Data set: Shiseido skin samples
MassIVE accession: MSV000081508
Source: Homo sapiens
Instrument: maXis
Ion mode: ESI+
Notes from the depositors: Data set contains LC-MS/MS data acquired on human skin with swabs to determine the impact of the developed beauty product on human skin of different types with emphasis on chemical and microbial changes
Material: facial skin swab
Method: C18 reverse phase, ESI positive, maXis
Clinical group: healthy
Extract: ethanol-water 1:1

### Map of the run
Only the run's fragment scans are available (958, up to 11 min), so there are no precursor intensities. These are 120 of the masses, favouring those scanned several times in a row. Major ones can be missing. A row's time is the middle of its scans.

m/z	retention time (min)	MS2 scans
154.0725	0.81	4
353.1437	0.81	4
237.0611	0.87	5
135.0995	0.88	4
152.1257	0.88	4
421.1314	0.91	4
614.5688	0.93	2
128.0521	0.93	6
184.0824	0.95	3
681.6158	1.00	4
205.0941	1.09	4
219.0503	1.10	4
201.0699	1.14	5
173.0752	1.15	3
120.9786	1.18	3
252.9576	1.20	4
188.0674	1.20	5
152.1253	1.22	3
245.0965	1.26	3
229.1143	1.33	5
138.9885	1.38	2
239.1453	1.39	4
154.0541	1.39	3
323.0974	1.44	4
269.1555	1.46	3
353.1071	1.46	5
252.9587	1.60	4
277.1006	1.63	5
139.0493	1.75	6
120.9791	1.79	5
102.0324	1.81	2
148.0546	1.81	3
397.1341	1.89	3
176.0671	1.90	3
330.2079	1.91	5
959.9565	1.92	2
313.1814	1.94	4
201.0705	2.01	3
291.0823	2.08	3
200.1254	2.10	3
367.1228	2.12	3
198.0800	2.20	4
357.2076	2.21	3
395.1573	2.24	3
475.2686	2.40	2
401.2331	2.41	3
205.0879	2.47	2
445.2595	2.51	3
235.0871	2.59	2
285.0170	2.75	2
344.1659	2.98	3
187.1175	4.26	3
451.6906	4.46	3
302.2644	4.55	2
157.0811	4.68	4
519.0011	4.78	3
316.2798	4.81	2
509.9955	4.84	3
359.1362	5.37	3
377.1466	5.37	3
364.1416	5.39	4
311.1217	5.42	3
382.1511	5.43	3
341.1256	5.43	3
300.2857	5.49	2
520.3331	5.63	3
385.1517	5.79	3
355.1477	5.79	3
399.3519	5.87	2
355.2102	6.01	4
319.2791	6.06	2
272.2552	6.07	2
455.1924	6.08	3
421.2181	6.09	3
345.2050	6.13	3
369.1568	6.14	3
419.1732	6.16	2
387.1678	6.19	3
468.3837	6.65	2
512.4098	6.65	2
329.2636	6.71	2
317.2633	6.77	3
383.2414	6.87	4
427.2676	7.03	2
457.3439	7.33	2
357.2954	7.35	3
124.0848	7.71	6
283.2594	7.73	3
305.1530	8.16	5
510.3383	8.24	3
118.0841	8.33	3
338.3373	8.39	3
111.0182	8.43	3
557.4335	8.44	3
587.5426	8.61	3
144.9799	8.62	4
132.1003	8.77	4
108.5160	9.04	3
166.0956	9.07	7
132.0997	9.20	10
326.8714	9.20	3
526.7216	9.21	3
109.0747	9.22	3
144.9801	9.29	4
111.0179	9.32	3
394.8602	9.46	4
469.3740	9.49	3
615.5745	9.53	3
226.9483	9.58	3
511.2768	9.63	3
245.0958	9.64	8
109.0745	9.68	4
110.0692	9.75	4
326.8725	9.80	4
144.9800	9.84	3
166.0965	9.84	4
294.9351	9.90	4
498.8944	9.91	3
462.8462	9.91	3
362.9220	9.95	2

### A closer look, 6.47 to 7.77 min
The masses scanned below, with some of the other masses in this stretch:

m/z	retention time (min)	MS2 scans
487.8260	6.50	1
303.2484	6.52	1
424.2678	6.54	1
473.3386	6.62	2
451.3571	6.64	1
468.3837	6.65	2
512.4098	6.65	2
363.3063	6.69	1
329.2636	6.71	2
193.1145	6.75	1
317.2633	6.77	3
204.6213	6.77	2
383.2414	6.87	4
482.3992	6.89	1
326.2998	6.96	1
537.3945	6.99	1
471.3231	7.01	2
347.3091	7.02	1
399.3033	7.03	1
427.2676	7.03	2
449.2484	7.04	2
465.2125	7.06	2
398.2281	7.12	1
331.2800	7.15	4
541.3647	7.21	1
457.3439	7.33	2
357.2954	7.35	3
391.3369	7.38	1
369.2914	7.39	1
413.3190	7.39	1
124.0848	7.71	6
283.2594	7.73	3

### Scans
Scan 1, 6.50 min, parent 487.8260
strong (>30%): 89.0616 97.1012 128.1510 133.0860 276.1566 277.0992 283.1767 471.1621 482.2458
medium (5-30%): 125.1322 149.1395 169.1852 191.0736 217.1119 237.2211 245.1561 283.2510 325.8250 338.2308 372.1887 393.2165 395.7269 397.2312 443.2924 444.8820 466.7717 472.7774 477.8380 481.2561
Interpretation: Low-mass fragments fit 149.1395 C5H17N4O+, 125.1322 C9H17+, 97.1012 C7H13+, 89.0616 C4H9O2+.

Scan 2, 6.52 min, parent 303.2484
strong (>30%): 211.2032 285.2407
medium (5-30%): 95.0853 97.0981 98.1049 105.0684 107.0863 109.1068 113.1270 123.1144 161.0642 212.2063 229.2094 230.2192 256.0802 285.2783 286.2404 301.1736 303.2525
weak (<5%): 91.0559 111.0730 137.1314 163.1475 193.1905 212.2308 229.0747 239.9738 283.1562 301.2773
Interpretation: Not annotated.

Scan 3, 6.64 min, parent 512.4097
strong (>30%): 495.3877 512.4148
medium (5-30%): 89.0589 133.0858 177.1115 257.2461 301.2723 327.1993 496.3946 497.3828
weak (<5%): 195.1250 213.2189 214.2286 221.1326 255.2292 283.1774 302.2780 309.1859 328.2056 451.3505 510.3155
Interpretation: Tentatively Dodecylheptaglycol, CCCCCCCCCCCCOCCOCCOCCOCCOCCOCCOCCO or a related isomer (C26H54O8, [M+NH4]+). Class: Organooxygen compounds.
Peak assignments:
512.4148 = precursor
495.3877 = C26H55O8+
327.1993 = C14H31O8+
257.2461 = C16H33O2+
177.1115 = C8H17O4+
133.0858 = C6H13O3+
89.0589 = C4H9O2+

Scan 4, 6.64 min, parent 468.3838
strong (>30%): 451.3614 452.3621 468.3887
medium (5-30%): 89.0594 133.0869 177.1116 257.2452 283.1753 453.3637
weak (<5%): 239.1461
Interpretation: Tentatively Hexaethylene glycol monododecyl ether, CCCCCCCCCCCCOCCOCCOCCOCCOCCOCCO or a related isomer (C24H50O7, [M+NH4]+). Class: Organooxygen compounds.
Peak assignments:
468.3887 = precursor
451.3614 = C24H51O7+
283.1753 = C12H27O7+
257.2452 = C16H33O2+

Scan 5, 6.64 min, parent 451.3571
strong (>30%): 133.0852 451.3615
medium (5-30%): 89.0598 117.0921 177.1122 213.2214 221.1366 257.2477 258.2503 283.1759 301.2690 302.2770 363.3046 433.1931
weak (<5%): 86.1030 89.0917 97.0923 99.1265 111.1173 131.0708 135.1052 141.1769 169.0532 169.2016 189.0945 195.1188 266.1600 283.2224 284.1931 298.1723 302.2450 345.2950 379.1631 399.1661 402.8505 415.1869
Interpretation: Comes out with scan 4, and the two masses fit one molecule, C24H50O7, as [M+NH4]+ there and [M+H]+ here. Without that clue: Low-mass fragments fit 111.1173 C8H15+, 89.0598 C4H9O2+.

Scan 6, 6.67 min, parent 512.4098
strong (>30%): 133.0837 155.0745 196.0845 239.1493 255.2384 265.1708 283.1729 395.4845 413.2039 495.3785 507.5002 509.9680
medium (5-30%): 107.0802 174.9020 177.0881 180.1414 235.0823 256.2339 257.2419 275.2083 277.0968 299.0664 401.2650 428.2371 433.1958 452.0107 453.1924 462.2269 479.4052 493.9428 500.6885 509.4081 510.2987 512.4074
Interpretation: Composition C26H58NO8+; not identified further. This scan alone may not settle the call. Much of the strong signal is not assigned to this ion.

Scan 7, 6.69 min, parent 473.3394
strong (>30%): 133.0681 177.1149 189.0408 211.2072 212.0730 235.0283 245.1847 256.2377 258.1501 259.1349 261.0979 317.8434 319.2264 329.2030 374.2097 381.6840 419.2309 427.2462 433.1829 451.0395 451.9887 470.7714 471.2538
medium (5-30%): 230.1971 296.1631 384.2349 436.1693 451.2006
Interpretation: Elutes with scan 4, and together they fit one molecule, C24H50O7, as [M+NH4]+ there and [M+Na]+ here. So this ion is probably C24H50NaO7+.

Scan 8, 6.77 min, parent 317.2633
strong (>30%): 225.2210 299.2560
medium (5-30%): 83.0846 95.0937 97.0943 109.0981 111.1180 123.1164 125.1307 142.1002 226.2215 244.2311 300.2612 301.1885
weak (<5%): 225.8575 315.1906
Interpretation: Low-mass fragments fit 111.1180 C8H15+, 83.0846 C6H11+.

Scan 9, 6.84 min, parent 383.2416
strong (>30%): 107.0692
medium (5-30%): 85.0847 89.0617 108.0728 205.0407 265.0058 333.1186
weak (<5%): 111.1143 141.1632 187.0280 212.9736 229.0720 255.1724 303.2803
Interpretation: Tentatively 2-(2-tetradecoxyethoxy)ethyl hydrogen sulfate, CCCCCCCCCCCCCCOCCOCCOS(=O)(=O)O or a related isomer (C18H38O6S, [M+H]+). Class: Organic sulfuric acids and derivatives. This scan alone may not settle the call.
Peak assignments:
187.0280 = C4H11O6S+
107.0692 = C4H11O3+
89.0617 = C4H9O2+

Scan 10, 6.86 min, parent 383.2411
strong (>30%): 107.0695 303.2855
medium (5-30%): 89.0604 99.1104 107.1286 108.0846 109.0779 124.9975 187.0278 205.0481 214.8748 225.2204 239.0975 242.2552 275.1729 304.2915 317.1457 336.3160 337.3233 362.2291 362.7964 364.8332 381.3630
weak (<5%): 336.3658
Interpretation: Losses from the precursor: SO3 to 303.2855. Low-mass fragments fit 109.0779 C6H9N2+, 107.0695 C4H11O3+, 89.0604 C4H9O2+.

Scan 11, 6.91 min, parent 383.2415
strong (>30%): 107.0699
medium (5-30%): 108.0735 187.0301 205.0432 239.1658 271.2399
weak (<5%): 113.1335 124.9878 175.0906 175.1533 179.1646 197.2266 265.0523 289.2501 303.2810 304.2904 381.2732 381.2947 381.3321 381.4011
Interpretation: Tentatively 2-(2-tetradecoxyethoxy)ethyl hydrogen sulfate, CCCCCCCCCCCCCCOCCOCCOS(=O)(=O)O or a related isomer (C18H38O6S, [M+H]+). This scan alone may not settle the call.
Peak assignments:
197.2266 = C14H29+
175.1533 = C10H23S+
107.0699 = C4H11O3+

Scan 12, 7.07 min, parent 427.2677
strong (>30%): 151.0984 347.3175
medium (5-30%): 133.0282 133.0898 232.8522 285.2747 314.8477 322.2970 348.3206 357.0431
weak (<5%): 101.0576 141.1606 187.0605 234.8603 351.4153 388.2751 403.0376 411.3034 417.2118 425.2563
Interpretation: Tentatively 2-[2-(2-tetradecoxyethoxy)ethoxy]ethyl hydrogen sulfate, CCCCCCCCCCCCCCOCCOCCOCCOS(=O)(=O)O or a related isomer (C20H42O7S, [M+H]+). This scan alone may not settle the call.
Peak assignments:
347.3175 = C20H43O4+
187.0605 = C8H11O5+
151.0984 = C6H15O4+
133.0282 = C8H5O2+

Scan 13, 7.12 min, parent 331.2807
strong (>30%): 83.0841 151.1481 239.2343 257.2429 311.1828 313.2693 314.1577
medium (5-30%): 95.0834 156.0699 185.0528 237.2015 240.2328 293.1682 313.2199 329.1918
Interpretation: Ion formula probably C19H39O4+. This scan alone may not settle the call. Much of the strong signal is not assigned to this ion.

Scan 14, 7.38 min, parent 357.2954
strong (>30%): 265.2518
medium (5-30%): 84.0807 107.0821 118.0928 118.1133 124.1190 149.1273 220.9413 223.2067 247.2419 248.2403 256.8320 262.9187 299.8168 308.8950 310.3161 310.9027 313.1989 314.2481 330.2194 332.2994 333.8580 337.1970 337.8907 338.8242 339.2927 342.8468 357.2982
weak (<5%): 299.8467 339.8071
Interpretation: Low-mass fragments fit 149.1273 C6H17N2O2+, 84.0807 C5H10N+.

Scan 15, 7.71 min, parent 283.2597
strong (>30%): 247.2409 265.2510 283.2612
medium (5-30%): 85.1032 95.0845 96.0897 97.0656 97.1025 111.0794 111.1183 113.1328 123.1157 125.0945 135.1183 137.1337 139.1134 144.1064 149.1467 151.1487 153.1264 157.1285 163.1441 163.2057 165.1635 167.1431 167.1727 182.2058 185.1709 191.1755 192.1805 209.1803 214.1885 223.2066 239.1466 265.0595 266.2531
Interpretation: Composition C18H35O2+; not identified further. This scan alone may not settle the call.
Ranked candidates for C18H34O2 [M+H]+:
5-tetradecyloxolan-2-one, CCCCCCCCCCCCCCC1CCC(=O)O1 (8%)
13-hexyl-oxacyclotridecan-2-one, CCCCCCC1CCCCCCCCCCC(=O)O1 (4%)
something else (88%)
Peak assignments:
283.2612 = precursor
265.2510 = C18H33O+
247.2409 = C18H31+
223.2066 = C15H27O+
167.1431 = C11H19O+
165.1635 = C12H21+
153.1264 = C10H17O+
151.1487 = C11H19+
139.1134 = C9H15O+
137.1337 = C10H17+
135.1183 = C10H15+
125.0945 = C8H13O+
123.1157 = C9H15+
113.1328 = C8H17+
111.1183 = C8H15+
111.0794 = C7H11O+
97.1025 = C7H13+
97.0656 = C6H9O+
95.0845 = C7H11+
85.1032 = C6H13+

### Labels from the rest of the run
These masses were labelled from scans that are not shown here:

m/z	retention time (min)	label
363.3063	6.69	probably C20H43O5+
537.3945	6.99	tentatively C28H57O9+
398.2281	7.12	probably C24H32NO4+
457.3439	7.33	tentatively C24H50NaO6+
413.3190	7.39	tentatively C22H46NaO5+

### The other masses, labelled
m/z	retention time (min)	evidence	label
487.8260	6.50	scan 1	unknown
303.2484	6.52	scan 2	unknown
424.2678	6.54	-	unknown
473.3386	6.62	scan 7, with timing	probably [M+Na]+ of the molecule that gives 468.3837 (tentatively Hexaethylene glycol monododecyl ether or an isomer), usually a lab contaminant
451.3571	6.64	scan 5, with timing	probably [M+H]+ of the molecule that gives 468.3837 (tentatively Hexaethylene glycol monododecyl ether or an isomer), usually a lab contaminant
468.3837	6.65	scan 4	tentatively Hexaethylene glycol monododecyl ether or an isomer, C24H50O7 [M+NH4]+, usually a lab contaminant
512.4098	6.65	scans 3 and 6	tentatively Dodecylheptaglycol or an isomer, C26H54O8 [M+NH4]+, usually a lab contaminant
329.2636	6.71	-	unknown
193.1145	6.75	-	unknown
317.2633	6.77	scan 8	unknown
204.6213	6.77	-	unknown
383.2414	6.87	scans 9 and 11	tentatively 2-(2-tetradecoxyethoxy)ethyl hydrogen sulfate or an isomer, C18H38O6S [M+H]+, usually a lab contaminant
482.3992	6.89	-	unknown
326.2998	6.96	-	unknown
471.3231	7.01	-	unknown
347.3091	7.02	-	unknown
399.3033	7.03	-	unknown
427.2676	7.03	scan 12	tentatively 2-[2-(2-tetradecoxyethoxy)ethoxy]ethyl hydrogen sulfate or an isomer, C20H42O7S [M+H]+, usually a lab contaminant
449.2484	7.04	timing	probably [M+Na]+ of the molecule that gives 427.2676 (C20H42O7S), usually a lab contaminant
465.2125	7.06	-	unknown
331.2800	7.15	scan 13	tentatively C19H39O4+ (the spectrum may be mixed)
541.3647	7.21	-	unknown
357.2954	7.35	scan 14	unknown
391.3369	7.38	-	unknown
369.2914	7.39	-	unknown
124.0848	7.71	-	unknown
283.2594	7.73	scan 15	probably C18H35O2+

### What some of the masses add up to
- At 6.65 min, 3 masses probably come from one molecule, tentatively Hexaethylene glycol monododecyl ether or an isomer (C24H50O7), usually a lab contaminant: 468.3837 [M+NH4]+, 451.3571 [M+H]+ and 473.3386 [M+Na]+.
- At 7.03 min, 2 masses probably come from one molecule, tentatively 2-[2-(2-tetradecoxyethoxy)ethoxy]ethyl hydrogen sulfate or an isomer (C20H42O7S), usually a lab contaminant: 427.2676 [M+H]+ and 449.2484 [M+Na]+.